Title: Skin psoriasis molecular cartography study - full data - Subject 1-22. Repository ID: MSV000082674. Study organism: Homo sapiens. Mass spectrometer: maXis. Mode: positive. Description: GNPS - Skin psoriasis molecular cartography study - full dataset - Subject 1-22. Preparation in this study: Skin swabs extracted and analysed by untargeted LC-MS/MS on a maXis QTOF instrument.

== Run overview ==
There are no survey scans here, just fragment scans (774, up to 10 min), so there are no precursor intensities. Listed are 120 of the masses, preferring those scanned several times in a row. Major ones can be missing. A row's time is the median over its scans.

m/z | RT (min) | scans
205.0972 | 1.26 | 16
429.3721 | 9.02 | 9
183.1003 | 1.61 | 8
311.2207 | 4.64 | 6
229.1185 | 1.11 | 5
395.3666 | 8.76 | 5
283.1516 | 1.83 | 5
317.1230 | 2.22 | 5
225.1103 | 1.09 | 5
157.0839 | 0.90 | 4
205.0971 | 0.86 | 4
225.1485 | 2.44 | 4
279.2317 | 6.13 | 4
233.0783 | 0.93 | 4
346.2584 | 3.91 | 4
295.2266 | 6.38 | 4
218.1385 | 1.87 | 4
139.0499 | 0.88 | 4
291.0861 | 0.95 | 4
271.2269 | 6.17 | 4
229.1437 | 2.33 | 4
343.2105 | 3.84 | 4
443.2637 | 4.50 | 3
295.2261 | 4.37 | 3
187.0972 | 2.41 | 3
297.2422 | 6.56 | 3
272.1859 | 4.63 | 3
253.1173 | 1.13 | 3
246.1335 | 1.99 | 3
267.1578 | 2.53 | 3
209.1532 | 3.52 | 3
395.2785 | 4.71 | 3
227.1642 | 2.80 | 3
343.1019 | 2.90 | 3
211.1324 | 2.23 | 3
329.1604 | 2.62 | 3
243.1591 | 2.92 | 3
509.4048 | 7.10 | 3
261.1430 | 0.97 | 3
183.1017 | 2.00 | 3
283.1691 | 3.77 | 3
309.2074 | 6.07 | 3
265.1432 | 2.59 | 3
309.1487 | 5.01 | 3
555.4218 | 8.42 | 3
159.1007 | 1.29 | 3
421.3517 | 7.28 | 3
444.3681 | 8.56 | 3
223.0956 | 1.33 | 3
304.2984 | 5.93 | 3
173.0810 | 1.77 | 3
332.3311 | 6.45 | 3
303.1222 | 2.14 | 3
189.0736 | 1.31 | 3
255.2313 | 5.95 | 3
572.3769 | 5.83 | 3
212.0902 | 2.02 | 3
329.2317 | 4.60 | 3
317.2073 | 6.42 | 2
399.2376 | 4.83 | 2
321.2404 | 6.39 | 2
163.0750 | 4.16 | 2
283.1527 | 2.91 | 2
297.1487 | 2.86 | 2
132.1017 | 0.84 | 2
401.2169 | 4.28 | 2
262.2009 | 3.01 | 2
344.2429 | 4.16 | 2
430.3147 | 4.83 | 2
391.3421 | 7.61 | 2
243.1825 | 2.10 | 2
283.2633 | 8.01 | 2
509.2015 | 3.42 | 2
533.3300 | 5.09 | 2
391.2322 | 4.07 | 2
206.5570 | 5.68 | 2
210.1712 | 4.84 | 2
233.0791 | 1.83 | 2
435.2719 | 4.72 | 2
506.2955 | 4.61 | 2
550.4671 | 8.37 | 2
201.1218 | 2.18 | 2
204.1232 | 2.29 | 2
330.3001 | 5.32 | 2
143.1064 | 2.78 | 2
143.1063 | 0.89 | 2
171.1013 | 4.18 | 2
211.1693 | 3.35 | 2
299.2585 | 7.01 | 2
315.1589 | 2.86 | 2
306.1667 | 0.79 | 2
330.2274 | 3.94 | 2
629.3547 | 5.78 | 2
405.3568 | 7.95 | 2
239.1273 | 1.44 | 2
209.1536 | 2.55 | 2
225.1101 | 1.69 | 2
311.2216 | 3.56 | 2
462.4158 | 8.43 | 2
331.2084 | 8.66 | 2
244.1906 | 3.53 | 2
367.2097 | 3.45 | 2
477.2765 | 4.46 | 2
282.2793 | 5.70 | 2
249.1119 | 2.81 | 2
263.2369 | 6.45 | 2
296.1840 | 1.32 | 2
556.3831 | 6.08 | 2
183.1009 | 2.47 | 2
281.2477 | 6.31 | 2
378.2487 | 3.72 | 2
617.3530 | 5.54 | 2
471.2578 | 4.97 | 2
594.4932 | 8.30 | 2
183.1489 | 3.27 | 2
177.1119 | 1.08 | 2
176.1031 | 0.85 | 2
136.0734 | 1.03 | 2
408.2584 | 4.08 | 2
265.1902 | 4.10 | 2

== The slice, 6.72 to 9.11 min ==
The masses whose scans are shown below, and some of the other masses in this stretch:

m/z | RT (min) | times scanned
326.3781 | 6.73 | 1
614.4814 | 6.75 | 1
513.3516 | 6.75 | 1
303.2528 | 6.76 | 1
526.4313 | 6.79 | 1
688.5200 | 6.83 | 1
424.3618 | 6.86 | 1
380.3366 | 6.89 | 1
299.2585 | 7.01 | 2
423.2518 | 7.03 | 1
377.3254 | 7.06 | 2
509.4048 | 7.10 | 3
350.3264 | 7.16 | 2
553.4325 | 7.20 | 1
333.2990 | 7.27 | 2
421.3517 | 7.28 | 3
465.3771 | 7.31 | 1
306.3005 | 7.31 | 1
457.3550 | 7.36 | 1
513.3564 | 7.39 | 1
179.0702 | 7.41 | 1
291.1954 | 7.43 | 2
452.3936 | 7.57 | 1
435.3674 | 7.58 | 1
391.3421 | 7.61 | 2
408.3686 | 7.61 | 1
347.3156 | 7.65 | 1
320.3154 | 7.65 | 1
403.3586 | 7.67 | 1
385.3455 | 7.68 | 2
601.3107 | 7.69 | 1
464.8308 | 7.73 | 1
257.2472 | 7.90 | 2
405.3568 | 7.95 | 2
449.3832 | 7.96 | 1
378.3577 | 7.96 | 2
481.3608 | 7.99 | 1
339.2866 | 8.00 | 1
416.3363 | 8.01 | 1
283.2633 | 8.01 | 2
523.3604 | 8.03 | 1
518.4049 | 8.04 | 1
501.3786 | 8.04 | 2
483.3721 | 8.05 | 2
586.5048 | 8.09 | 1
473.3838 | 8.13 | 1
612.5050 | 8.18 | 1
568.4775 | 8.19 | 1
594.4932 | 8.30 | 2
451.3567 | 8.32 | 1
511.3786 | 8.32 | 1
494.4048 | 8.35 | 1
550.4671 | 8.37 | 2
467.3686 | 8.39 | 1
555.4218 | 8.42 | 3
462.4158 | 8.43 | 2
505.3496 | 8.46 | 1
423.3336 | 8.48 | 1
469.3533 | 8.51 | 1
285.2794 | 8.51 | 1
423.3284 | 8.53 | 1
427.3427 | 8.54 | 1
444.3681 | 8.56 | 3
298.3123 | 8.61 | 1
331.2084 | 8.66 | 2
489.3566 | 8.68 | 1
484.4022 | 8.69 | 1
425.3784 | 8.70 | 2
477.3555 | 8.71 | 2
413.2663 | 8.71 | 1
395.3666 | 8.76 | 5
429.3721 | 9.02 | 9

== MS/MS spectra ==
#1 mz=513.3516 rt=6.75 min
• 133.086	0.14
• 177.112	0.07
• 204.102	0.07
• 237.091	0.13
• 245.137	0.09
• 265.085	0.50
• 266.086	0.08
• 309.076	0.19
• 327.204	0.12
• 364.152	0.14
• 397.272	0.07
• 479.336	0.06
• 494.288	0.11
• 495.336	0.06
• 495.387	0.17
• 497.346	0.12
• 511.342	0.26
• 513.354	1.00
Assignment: No annotation.

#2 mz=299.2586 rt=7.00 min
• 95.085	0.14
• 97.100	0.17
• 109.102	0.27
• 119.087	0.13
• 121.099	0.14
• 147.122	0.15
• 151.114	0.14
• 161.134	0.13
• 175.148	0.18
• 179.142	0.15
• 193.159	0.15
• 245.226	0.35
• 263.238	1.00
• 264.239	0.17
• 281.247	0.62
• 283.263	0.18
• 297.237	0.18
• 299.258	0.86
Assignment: The ion is C18H35O3+. Estimated probability 0.99.
Peak formulas, by exact mass: m/z 95.085 C7H11+; m/z 97.100 C7H13+; m/z 109.102 C8H13+; m/z 245.226 C18H29+ loss of 3 H2O; m/z 263.238 C18H31O+ loss of 2 H2O; m/z 281.247 C18H33O2+ loss of H2O; m/z 299.258 C18H35O3+ precursor

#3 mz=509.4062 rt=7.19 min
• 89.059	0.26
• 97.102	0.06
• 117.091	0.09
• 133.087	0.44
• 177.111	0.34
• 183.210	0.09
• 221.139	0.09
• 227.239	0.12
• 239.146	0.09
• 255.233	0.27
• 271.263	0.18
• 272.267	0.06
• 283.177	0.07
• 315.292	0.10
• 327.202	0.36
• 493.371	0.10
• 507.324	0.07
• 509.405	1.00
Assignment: C27H57O8+; most likely C27H56O8 as [M+H]+. No structure assigned. Estimated probability 0.91. Class: Organooxygen compounds.
Chance of each structure for C27H56O8 [M+H]+: CCCCCCCCCCCCCOCCOCCOCCOCCOCCOCCOCCO (0.20); CC(C)CCCCCCCCCCOCCOCCOCCOCCOCCOCCOCCO (0.05); something else (0.75)
Peak formulas, by exact mass: m/z 97.102 C7H13+; m/z 117.091 C6H13O2+; m/z 183.210 C13H27+; m/z 255.233 C16H31O2+; m/z 271.263 C17H35O2+; m/z 327.202 C14H31O8+; m/z 493.371 C26H53O8+ loss of CH4; m/z 509.405 C27H57O8+ precursor

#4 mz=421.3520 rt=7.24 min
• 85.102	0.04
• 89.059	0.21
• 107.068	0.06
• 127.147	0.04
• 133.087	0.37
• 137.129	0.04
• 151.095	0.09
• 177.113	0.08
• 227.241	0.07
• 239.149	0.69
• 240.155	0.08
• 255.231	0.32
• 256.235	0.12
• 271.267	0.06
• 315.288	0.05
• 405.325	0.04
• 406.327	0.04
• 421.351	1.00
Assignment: C23H49O6+; most likely C23H48O6 as [M+H]+. No structure assigned. Estimated probability 0.92. Class: Organooxygen compounds.
Chance of each structure for C23H48O6 [M+H]+: 2-[2-[2-[2-(2-tridecoxyethoxy)ethoxy]ethoxy]ethoxy]ethanol, CCCCCCCCCCCCCOCCOCCOCCOCCOCCO (0.46); CC(C)CC(C)CC(C)CC(C)COCCOCCOCCOCCOCCO (0.04); CC(C)CC(C)CCCC(C)CCOCCOCCOCCOCCOCCO (0.03); something else (0.47)
Peak formulas, by exact mass: m/z 85.102 C6H13+; m/z 127.147 C9H19+; m/z 239.149 C10H23O6+; m/z 315.288 C19H39O3+; m/z 421.351 C23H49O6+ precursor

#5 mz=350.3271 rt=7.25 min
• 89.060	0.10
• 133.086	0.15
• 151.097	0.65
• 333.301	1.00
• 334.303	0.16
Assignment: C19H44NO4+; most likely C19H40O4 as [M+NH4]+. No structure assigned. Estimated probability 0.99. Class: Organooxygen compounds.
Chance of each structure for C19H40O4 [M+NH4]+: 2-[2-(2-tridecoxyethoxy)ethoxy]ethanol, CCCCCCCCCCCCCOCCOCCOCCO (0.50); 2-[2-[2-(11-methyldodecoxy)ethoxy]ethoxy]ethanol, CC(C)CCCCCCCCCCOCCOCCOCCO (0.08); something else (0.42)
Peak formulas, by exact mass: m/z 151.097 C6H15O4+; m/z 333.301 C19H41O4+ loss of NH3

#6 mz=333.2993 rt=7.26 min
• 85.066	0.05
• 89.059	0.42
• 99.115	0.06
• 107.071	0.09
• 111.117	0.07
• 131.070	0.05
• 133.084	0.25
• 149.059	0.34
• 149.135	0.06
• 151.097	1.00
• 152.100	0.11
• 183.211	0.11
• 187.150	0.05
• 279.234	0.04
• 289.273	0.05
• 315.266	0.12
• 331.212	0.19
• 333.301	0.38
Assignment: Tentatively 2-[2-(2-tridecoxyethoxy)ethoxy]ethanol, CCCCCCCCCCCCCOCCOCCOCCO or a related isomer (C19H40O4, [M+H]+). Estimated probability 0.51. Class: Organooxygen compounds.
Chance of each structure for C19H40O4 [M+H]+: 2-[2-(2-tridecoxyethoxy)ethoxy]ethanol, CCCCCCCCCCCCCOCCOCCOCCO (0.41); something else (0.59)
Peak formulas, by exact mass: m/z 107.071 C4H11O3+; m/z 111.117 C8H15+; m/z 131.070 C6H11O3+; m/z 151.097 C6H15O4+; m/z 183.211 C13H27+; m/z 289.273 C17H37O3+ loss of C2H4O; m/z 333.301 C19H41O4+ precursor

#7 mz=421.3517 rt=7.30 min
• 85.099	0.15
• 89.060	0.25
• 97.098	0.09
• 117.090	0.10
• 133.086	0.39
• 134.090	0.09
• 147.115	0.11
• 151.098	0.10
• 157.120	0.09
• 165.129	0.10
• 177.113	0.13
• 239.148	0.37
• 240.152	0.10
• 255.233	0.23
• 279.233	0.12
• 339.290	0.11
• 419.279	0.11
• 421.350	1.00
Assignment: C23H49O6+; most likely C23H48O6 as [M+H]+. No structure assigned.

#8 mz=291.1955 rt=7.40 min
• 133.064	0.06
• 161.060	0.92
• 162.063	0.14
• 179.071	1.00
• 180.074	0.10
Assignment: Octinoxate, CCCCC(CC)COC(=O)C=Cc1ccc(OC)cc1; C18H26O3, [M+H]+. No standard was run. Estimated probability 1.00. Class: Cinnamic acids and derivatives.
Chance of each structure for C18H26O3 [M+H]+: Octinoxate, CCCCC(CC)COC(=O)C=Cc1ccc(OC)cc1 (1.00); something else (0.00)
Peak formulas, by exact mass: m/z 133.064 C9H9O+ (piece *C=Cc1ccc(OC)cc1); m/z 161.060 C10H9O2+ (piece *C(=O)C=Cc1ccc(OC)cc1); m/z 179.071 C10H11O3+ (piece *OC(=O)C=Cc1ccc(OC)cc1)

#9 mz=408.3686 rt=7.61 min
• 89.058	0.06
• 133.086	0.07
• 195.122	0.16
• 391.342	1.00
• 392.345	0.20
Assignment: Tentatively 2-[2-[2-(2-tetradecoxyethoxy)ethoxy]ethoxy]ethanol, CCCCCCCCCCCCCCOCCOCCOCCOCCO or a related isomer (C22H46O5, [M+NH4]+). Estimated probability 0.62. Class: Organooxygen compounds.
Peak formulas, by exact mass: m/z 195.122 C8H19O5+; m/z 391.342 C22H47O5+ loss of NH3

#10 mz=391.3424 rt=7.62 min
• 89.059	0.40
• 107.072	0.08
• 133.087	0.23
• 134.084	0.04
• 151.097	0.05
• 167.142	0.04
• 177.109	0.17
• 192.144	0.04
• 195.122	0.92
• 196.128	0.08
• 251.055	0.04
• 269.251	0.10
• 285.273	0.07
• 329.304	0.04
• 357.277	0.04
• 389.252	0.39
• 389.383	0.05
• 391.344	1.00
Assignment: Comes out with scan 9, and the two masses fit one molecule, C22H46O5, as [M+NH4]+ there and [M+H]+ here. That would make the ion C22H47O5+.
Chance of each structure for C22H46O5 [M+H]+: 2-[2-[2-(2-tetradecoxyethoxy)ethoxy]ethoxy]ethanol, CCCCCCCCCCCCCCOCCOCCOCCOCCO (0.38); 2-[2-[2-(2-tetradecan-6-yloxyethoxy)ethoxy]ethoxy]ethanol, CCCCCCCCC(CCCCC)OCCOCCOCCOCCO (0.06); 2-[2-[2-(2-tetradecan-7-yloxyethoxy)ethoxy]ethoxy]ethanol, CCCCCCCC(CCCCCC)OCCOCCOCCOCCO (0.03); something else (0.53)
Peak formulas, by exact mass: m/z 151.097 C6H15O4+; m/z 167.142 C11H19O+; m/z 195.122 C8H19O5+; m/z 329.304 C20H41O3+ loss of C2H6O2; m/z 391.344 C22H47O5+ precursor

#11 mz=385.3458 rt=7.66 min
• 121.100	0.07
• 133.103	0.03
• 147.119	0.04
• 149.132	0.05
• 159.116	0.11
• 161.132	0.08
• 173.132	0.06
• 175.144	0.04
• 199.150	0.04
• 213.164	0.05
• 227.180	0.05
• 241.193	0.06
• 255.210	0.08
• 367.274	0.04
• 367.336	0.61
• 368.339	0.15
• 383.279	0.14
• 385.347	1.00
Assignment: The ion is C27H45O+. Estimated probability 1.00. Class: Steroids and steroid derivatives.
Peak formulas, by exact mass: m/z 121.100 C9H13+; m/z 149.132 C11H17+; m/z 159.116 C12H15+; m/z 161.132 C12H17+; m/z 173.132 C13H17+; m/z 213.164 C16H21+; m/z 227.180 C17H23+; m/z 241.193 C18H25+; m/z 255.210 C19H27+; m/z 367.336 C27H43+ loss of H2O; m/z 385.347 C27H45O+ precursor

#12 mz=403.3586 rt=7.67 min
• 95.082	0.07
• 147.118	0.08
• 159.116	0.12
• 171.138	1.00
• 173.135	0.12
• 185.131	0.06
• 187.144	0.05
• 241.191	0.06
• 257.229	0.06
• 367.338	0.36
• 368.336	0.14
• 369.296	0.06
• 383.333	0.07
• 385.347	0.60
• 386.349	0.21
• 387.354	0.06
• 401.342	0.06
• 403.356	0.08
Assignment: C27H47O2+; most likely C27H46O2 as [M+H]+. No structure assigned. Estimated probability 0.82. Class: Steroids and steroid derivatives.
Chance of each structure for C27H46O2 [M+H]+: 4beta-hydroxy-cholesterol (LMST01010014), CC(C)CCCC(C)C1CCC2C3CC=C4C(O)C(O)CCC4(C)C3CCC12C (0.25); 25-Hydroxycholesterol, CC(CCCC(C)(C)O)C1CCC2C3CC=C4CC(O)CCC4(C)C3CCC12C (0.14); 7alpha-Hydroxycholesterol, CC(C)CCCC(C)C1CCC2C3C(O)C=C4CC(O)CCC4(C)C3CCC12C (0.13); CC(C)CCCC(C)C1CCC2C3CC4OC45CC(O)CCC5(C)C3CCC12C (0.06); something else (0.42)
Peak formulas, by exact mass: m/z 147.118 C11H15+; m/z 159.116 C12H15+; m/z 171.138 C10H19O2+; m/z 185.131 C14H17+; m/z 367.338 C27H43+ loss of 2 H2O; m/z 385.347 C27H45O+ loss of H2O; m/z 403.356 C27H47O2+ precursor

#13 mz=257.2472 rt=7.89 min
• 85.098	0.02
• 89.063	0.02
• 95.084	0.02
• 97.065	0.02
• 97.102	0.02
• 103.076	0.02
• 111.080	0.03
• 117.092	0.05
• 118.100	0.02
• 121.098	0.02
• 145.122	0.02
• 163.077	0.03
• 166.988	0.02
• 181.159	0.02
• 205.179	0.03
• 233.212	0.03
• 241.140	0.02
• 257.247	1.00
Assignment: The ion is C16H33O2+.

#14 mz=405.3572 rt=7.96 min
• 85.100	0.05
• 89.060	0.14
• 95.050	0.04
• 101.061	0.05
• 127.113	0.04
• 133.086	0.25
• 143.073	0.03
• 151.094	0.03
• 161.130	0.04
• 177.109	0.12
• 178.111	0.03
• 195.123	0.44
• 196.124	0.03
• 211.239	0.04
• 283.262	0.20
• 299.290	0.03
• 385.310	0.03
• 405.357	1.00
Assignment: C23H49O5+; most likely C23H48O5 as [M+H]+. No structure assigned. Estimated probability 0.77. Class: Organooxygen compounds.
Chance of each structure for C23H48O5 [M+H]+: 2-[2-[2-(2-pentadecoxyethoxy)ethoxy]ethoxy]ethanol, CCCCCCCCCCCCCCCOCCOCCOCCOCCO (0.54); something else (0.46)
Peak formulas, by exact mass: m/z 85.100 C6H13+; m/z 95.050 C6H7O+; m/z 101.061 C5H9O2+; m/z 127.113 C8H15O+; m/z 195.123 C8H19O5+; m/z 405.357 C23H49O5+ precursor

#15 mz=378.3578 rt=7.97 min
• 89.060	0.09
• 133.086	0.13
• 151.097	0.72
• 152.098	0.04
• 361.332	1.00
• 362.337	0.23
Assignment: Tentatively 2-[2-(2-pentadecoxyethoxy)ethoxy]ethanol, CCCCCCCCCCCCCCCOCCOCCOCCO or a related isomer (C21H44O4, [M+NH4]+). Estimated probability 0.62. Class: Organooxygen compounds.
Peak formulas, by exact mass: m/z 151.097 C6H15O4+; m/z 361.332 C21H45O4+ loss of NH3

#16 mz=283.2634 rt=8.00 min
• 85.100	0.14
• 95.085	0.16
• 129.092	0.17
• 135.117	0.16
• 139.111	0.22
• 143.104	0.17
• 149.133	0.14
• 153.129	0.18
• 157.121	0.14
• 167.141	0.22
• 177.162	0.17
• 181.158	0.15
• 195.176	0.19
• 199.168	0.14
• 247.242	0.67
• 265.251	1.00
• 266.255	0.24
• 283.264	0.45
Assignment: The ion is C18H35O2+. Estimated probability 1.00.
Peak formulas, by exact mass: m/z 95.085 C7H11+; m/z 135.117 C10H15+; m/z 139.111 C9H15O+; m/z 149.133 C11H17+; m/z 157.121 C9H17O2+; m/z 181.158 C12H21O+; m/z 199.168 C12H23O2+ loss of C6H12; m/z 247.242 C18H31+ loss of 2 H2O; m/z 265.251 C18H33O+ loss of H2O; m/z 283.264 C18H35O2+ precursor

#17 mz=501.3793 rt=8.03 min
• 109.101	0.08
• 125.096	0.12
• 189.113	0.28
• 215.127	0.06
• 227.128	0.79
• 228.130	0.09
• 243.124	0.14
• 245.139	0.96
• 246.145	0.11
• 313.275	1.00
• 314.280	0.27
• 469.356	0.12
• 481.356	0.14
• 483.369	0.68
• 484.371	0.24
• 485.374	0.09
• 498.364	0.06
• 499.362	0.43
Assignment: Tentative composition C28H53O7+.
Peak formulas, by exact mass: m/z 109.101 C8H13+; m/z 125.096 C8H13O+; m/z 189.113 C9H17O4+; m/z 215.127 C11H19O4+; m/z 227.128 C12H19O4+; m/z 243.124 C12H19O5+; m/z 245.139 C12H21O5+; m/z 313.275 C19H37O3+; m/z 483.369 C28H51O6+ loss of H2O

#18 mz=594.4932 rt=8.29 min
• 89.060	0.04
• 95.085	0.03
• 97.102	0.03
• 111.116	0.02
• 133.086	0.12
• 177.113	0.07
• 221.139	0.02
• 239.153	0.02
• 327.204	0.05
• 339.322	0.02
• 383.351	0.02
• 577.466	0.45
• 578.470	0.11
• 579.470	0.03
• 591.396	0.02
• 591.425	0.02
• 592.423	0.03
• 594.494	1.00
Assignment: Tentatively CCCCCCCCC=CCCCCCCCCOCCOCCOCCOCCOCCOCCOCCO or a related isomer (C32H64O8, [M+NH4]+). Estimated probability 0.50.
Peak formulas, by exact mass: m/z 95.085 C7H11+; m/z 97.102 C7H13+; m/z 111.116 C8H15+; m/z 577.466 C32H65O8+ loss of NH3

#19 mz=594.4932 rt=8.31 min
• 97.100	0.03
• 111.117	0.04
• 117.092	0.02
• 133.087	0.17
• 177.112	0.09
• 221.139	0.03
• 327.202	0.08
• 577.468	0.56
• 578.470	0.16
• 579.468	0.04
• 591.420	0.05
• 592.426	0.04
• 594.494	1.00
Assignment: Tentatively CCCCCCCCC=CCCCCCCCCOCCOCCOCCOCCOCCOCCOCCO or a related isomer (C32H64O8, [M+NH4]+). A better scan would help confirm this. Estimated probability 0.51.
Peak formulas, by exact mass: m/z 97.100 C7H13+; m/z 111.117 C8H15+; m/z 117.092 C6H13O2+; m/z 327.202 C14H31O8+; m/z 577.468 C32H65O8+ loss of NH3; m/z 594.494 C32H68NO8+ precursor

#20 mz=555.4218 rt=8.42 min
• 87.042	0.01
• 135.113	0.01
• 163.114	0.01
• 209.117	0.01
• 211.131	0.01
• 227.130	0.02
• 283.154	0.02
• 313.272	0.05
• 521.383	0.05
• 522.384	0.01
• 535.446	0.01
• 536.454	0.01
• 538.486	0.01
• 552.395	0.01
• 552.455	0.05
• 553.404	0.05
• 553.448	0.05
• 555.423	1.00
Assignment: Tentative composition C30H60NaO7+. Another ion of the same compound would help confirm this.

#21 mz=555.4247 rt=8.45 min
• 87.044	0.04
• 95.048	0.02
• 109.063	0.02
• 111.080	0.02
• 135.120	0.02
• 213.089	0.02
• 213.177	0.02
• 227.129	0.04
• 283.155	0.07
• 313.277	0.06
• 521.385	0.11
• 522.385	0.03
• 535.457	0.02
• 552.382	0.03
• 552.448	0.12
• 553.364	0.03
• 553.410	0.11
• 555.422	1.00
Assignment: Fragments with one fitting formula: 87.044 C4H7O2+.

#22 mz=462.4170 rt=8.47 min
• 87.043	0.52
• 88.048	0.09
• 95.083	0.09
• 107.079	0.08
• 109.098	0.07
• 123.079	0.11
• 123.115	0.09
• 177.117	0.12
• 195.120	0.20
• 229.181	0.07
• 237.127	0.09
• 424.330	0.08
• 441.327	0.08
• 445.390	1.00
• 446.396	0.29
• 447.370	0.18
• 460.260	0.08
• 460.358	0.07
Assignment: Tentatively 2-[2-[2-(2-octadec-9-enoxyethoxy)ethoxy]ethoxy]ethanol, CCCCCCCCC=CCCCCCCCCOCCOCCOCCOCCO or a related isomer (C26H52O5, [M+NH4]+). A better scan would help confirm this. Estimated probability 0.58.
Peak formulas, by exact mass: m/z 87.043 C4H7O2+; m/z 123.079 C8H11O+; m/z 229.181 C13H25O3+; m/z 445.390 C26H53O5+ loss of NH3

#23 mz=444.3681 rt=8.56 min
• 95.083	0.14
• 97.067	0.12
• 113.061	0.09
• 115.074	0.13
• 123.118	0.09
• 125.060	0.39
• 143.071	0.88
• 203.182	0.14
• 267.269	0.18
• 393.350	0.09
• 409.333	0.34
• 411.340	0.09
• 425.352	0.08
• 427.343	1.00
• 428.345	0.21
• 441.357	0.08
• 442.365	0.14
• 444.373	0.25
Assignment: C25H50NO5+; most likely C25H46O5 as [M+NH4]+. No structure assigned. Estimated probability 0.94. Class: Fatty Acyls.
Peak formulas, by exact mass: m/z 113.061 C6H9O2+; m/z 125.060 C7H9O2+; m/z 143.071 C7H11O3+; m/z 267.269 C18H35O+; m/z 409.333 C25H45O4+ loss of H2O + NH3; m/z 427.343 C25H47O5+ loss of NH3; m/z 444.373 C25H50NO5+ precursor

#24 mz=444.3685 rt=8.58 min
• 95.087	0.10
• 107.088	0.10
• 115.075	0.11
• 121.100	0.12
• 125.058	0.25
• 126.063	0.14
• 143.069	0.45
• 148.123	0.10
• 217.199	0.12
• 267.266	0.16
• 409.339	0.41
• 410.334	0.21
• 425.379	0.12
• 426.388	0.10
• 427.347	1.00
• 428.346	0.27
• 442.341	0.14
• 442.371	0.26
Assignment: The ion is C25H50NO5+. A better scan would help confirm this.

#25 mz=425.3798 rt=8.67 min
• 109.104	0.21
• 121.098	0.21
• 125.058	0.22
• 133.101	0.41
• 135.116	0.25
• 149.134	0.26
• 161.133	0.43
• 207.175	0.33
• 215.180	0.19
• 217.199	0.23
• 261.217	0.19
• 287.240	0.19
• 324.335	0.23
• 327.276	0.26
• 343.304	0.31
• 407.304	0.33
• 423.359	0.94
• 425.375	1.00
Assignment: Tentative composition C30H49O+. A better scan would help confirm this. Some main peaks are unassigned, so the spectrum may be mixed.

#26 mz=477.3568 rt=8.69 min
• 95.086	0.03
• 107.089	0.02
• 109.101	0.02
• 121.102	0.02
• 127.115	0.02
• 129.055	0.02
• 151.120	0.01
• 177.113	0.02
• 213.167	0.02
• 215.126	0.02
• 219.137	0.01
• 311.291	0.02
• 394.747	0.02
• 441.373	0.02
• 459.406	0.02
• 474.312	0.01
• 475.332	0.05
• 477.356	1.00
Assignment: Fragments with one fitting formula: 121.102 C9H13+, 109.101 C8H13+, 95.086 C7H11+.

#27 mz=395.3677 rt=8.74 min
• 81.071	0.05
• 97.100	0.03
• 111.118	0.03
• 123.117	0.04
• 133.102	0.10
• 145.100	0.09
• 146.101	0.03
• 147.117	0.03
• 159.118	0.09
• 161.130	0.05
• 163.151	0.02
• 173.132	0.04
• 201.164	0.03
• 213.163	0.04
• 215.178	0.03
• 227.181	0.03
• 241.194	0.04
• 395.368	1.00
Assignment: Tentative composition C29H47+.

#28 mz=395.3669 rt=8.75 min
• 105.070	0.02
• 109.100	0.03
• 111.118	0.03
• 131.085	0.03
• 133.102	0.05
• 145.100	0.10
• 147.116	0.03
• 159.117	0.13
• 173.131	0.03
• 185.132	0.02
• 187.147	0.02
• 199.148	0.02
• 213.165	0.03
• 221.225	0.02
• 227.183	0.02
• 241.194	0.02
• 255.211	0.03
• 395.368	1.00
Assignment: Tentative composition C29H47+. Estimated probability 0.88. Class: Steroids and steroid derivatives.
Chance of each structure: Ikshusterol, CCC(CCC(C)C1CCC2C3C(O)C=C4CC(O)CCC4(C)C3CCC12C)C(C)C as [M+H-2H2O]+ (0.19); Stigmast-4-ene-3,6-diol, CCC(CCC(C)C1CCC2C3CC(O)C4=CC(O)CCC4(C)C3CCC12C)C(C)C as [M+H-2H2O]+ (0.04); CCC(CCC(C)C1CCC2C3C=CC4=CC=CCC4(C)C3CCC12C)C(C)C as [M+H]+ (0.04); something else (0.73)
Peak formulas, by exact mass: m/z 105.070 C8H9+; m/z 109.100 C8H13+; m/z 111.118 C8H15+; m/z 131.085 C10H11+; m/z 133.102 C10H13+; m/z 147.116 C11H15+; m/z 159.117 C12H15+; m/z 185.132 C14H17+; m/z 187.147 C14H19+; m/z 199.148 C15H19+; m/z 213.165 C16H21+; m/z 221.225 C16H29+; m/z 241.194 C18H25+; m/z 255.211 C19H27+; m/z 395.368 C29H47+ precursor

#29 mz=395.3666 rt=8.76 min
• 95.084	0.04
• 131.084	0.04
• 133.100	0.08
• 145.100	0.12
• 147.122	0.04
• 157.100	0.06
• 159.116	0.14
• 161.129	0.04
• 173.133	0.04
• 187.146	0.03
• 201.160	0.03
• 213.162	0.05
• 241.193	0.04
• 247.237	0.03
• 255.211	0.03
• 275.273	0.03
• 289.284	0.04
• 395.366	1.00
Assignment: Tentative composition C29H47+. Estimated probability 0.88.
Chance of each structure: Ikshusterol, CCC(CCC(C)C1CCC2C3C(O)C=C4CC(O)CCC4(C)C3CCC12C)C(C)C as [M+H-2H2O]+ (0.19); Stigmast-4-ene-3,6-diol, CCC(CCC(C)C1CCC2C3CC(O)C4=CC(O)CCC4(C)C3CCC12C)C(C)C as [M+H-2H2O]+ (0.04); CCC(CCC(C)C1CCC2C3C=CC4=CC=CCC4(C)C3CCC12C)C(C)C as [M+H]+ (0.04); something else (0.73)
Peak formulas, by exact mass: m/z 131.084 C10H11+; m/z 133.100 C10H13+; m/z 145.100 C11H13+; m/z 157.100 C12H13+; m/z 159.116 C12H15+; m/z 173.133 C13H17+; m/z 241.193 C18H25+; m/z 255.211 C19H27+; m/z 275.273 C20H35+; m/z 395.366 C29H47+ precursor

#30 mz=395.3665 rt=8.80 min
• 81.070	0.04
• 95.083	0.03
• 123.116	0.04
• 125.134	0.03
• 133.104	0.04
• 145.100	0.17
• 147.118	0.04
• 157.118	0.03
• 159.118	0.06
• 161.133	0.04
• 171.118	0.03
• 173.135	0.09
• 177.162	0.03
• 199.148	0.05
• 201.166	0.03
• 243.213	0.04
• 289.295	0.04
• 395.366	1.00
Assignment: Tentative composition C29H47+.

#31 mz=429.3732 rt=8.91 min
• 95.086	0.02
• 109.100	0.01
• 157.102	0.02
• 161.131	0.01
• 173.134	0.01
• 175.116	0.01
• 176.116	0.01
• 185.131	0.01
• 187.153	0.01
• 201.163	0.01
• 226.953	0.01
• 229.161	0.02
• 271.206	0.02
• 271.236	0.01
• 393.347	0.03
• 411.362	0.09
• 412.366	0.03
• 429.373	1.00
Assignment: The ion is C29H49O2+. Estimated probability 0.97.
Peak formulas, by exact mass: m/z 95.086 C7H11+; m/z 109.100 C8H13+; m/z 157.102 C12H13+; m/z 185.131 C14H17+; m/z 201.163 C15H21+; m/z 271.206 C19H27O+; m/z 411.362 C29H47O+ loss of H2O; m/z 429.373 C29H49O2+ precursor

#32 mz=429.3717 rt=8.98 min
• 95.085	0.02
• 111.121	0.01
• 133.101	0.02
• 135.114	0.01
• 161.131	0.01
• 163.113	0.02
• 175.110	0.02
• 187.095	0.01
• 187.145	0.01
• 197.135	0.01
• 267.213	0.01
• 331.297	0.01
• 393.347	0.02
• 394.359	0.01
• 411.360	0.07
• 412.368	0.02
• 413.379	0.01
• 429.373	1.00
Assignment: C29H49O2+; most likely C29H48O2 as [M+H]+. No structure assigned.

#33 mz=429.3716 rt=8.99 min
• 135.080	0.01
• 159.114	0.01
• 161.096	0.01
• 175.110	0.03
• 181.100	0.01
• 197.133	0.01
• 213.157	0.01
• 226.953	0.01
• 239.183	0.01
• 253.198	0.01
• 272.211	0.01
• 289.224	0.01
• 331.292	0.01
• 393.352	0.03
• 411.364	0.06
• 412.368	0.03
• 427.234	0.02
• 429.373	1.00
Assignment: The ion is C29H49O2+. Estimated probability 0.95.
Peak formulas, by exact mass: m/z 135.080 C9H11O+; m/z 161.096 C11H13O+; m/z 175.110 C12H15O+; m/z 181.100 C14H13+; m/z 197.133 C15H17+; m/z 272.211 C19H28O+•; m/z 393.352 C29H45+ loss of 2 H2O; m/z 411.364 C29H47O+ loss of H2O; m/z 429.373 C29H49O2+ precursor

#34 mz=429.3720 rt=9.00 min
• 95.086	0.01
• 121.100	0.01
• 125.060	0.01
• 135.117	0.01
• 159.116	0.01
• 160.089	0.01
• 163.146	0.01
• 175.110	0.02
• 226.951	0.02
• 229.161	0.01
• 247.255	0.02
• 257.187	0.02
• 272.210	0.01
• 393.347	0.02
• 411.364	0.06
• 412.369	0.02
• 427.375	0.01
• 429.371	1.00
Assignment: The ion is C29H49O2+.

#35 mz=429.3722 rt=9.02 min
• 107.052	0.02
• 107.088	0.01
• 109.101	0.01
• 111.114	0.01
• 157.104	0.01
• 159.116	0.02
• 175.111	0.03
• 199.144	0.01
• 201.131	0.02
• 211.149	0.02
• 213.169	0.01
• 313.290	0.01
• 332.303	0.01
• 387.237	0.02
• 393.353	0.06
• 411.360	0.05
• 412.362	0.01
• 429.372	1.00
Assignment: The ion is C29H49O2+.

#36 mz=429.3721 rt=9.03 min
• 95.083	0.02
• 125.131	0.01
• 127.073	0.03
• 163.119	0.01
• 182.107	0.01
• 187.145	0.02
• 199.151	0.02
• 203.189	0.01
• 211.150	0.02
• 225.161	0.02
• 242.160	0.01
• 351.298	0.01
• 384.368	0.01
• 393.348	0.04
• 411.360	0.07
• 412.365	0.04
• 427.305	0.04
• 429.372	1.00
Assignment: The ion is C29H49O2+.

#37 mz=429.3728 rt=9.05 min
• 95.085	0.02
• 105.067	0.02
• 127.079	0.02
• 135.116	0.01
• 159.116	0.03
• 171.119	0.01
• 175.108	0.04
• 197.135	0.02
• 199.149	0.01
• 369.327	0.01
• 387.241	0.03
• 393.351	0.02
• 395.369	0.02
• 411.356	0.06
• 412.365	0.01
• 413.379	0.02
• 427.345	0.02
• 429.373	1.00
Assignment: Tentative composition C29H49O2+.

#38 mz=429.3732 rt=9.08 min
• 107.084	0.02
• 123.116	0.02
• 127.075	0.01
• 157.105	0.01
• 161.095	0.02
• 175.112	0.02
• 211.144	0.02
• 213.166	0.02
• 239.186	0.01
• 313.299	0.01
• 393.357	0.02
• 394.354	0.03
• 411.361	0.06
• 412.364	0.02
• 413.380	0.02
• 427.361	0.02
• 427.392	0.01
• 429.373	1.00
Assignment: The ion is C29H49O2+.

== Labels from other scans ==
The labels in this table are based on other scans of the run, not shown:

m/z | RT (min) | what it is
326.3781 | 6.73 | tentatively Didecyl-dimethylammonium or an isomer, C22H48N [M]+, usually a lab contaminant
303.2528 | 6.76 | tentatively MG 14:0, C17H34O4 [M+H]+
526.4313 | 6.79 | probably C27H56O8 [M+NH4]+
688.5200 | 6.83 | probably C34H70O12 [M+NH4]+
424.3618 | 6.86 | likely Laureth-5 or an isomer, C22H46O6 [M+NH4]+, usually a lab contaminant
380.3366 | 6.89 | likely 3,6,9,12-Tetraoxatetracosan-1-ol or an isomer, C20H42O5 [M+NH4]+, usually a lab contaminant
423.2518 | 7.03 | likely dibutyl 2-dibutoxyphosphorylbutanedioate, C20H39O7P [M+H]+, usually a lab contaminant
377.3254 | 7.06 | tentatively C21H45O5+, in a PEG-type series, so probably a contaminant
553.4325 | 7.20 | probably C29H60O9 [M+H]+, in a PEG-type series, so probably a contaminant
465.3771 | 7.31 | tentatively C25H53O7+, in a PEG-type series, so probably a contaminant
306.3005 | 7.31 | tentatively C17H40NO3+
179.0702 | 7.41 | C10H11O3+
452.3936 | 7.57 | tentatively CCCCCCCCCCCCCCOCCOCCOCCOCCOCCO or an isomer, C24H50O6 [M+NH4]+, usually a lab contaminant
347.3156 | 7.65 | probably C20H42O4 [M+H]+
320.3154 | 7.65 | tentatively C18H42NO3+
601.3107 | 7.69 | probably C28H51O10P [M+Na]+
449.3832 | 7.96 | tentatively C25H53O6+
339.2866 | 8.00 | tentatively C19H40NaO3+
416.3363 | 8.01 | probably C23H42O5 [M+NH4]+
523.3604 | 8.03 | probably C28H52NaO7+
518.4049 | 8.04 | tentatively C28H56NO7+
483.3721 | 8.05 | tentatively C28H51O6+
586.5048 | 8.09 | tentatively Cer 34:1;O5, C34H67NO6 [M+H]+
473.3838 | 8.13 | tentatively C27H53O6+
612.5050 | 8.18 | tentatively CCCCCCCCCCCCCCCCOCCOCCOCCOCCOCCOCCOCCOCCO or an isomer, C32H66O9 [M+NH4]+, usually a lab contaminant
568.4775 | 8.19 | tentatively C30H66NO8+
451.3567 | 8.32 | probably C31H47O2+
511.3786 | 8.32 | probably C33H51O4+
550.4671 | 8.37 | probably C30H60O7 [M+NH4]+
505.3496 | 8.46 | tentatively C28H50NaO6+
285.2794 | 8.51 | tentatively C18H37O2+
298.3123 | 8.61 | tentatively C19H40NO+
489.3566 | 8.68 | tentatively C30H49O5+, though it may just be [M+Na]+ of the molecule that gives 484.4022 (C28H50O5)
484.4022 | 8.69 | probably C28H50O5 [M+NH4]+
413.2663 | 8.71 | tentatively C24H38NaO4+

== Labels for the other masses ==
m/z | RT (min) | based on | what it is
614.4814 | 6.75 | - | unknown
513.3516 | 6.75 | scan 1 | unknown
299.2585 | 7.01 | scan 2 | C18H35O3+
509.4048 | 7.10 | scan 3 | probably C27H56O8 [M+H]+, in a PEG-type series, so probably a contaminant
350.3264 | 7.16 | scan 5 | probably C19H40O4 [M+NH4]+
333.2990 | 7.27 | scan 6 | tentatively 2-[2-(2-tridecoxyethoxy)ethoxy]ethanol or an isomer, C19H40O4 [M+H]+, usually a lab contaminant
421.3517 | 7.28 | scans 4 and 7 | probably C23H48O6 [M+H]+, in a PEG-type series, so probably a contaminant
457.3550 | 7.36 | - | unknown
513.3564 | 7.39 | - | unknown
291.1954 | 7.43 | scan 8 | Octinoxate, C18H26O3 [M+H]+, usually a lab contaminant
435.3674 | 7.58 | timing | probably [M+H]+ of the molecule that gives 452.3936 (tentatively CCCCCCCCCCCCCCOCCOCCOCCOCCOCCO or an isomer), usually a lab contaminant
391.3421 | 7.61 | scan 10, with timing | probably [M+H]+ of the molecule that gives 408.3686 (C22H46O5), usually a lab contaminant
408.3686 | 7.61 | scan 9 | tentatively 2-[2-[2-(2-tetradecoxyethoxy)ethoxy]ethoxy]ethanol or an isomer, C22H46O5 [M+NH4]+, usually a lab contaminant
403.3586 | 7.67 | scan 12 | probably C27H46O2 [M+H]+
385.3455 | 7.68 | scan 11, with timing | probably [M+H-H2O]+ of the molecule that gives 403.3586 (C27H46O2)
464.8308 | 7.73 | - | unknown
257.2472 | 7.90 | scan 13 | probably C16H33O2+
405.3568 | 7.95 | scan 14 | probably C23H48O5 [M+H]+
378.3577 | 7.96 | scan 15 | tentatively 2-[2-(2-pentadecoxyethoxy)ethoxy]ethanol or an isomer, C21H44O4 [M+NH4]+, usually a lab contaminant
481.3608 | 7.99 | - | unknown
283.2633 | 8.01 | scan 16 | C18H35O2+
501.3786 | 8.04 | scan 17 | tentatively C28H53O7+
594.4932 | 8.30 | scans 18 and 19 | tentatively CCCCCCCCC=CCCCCCCCCOCCOCCOCCOCCOCCOCCOCCO or an isomer, C32H64O8 [M+NH4]+, usually a lab contaminant
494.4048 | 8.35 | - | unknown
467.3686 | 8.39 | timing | probably [M+Na]+ of the molecule that gives 462.4158 (C26H52O5), usually a lab contaminant
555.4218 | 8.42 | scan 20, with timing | probably [M+Na]+ of the molecule that gives 550.4671 (C30H60O7)
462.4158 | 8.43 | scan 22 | tentatively 2-[2-[2-(2-octadec-9-enoxyethoxy)ethoxy]ethoxy]ethanol or an isomer, C26H52O5 [M+NH4]+, usually a lab contaminant
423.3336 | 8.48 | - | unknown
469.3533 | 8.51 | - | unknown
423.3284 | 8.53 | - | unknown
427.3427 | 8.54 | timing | probably [M+H]+ of the molecule that gives 444.3681 (C25H46O5)
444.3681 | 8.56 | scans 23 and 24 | probably C25H46O5 [M+NH4]+
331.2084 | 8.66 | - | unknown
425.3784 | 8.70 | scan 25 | tentatively C30H49O+ (the spectrum may be mixed)
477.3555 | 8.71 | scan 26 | unknown
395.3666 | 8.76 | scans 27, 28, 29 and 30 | tentatively C29H47+
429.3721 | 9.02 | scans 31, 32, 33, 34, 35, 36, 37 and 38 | probably C29H48O2 [M+H]+

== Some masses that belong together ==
- At 7.57 min, 2 masses probably come from one molecule, tentatively CCCCCCCCCCCCCCOCCOCCOCCOCCOCCO or an isomer (C24H50O6), usually a lab contaminant: 452.3936 [M+NH4]+ and 435.3674 [M+H]+.
- At 7.61 min, 2 masses probably come from one molecule, tentatively 2-[2-[2-(2-tetradecoxyethoxy)ethoxy]ethoxy]ethanol or an isomer (C22H46O5), usually a lab contaminant: 408.3686 [M+NH4]+ and 391.3421 [M+H]+.
- At 7.67 min, 2 masses probably come from one molecule, C27H46O2: 403.3586 [M+H]+ and 385.3455 [M+H-H2O]+.
- At 8.37 min, 2 masses probably come from one molecule, C30H60O7: 550.4671 [M+NH4]+ and 555.4218 [M+Na]+.
- At 8.43 min, 2 masses probably come from one molecule, tentatively 2-[2-[2-(2-octadec-9-enoxyethoxy)ethoxy]ethoxy]ethanol or an isomer (C26H52O5), usually a lab contaminant: 462.4158 [M+NH4]+ and 467.3686 [M+Na]+.
- At 8.56 min, 2 masses probably come from one molecule, C25H46O5: 444.3681 [M+NH4]+ and 427.3427 [M+H]+.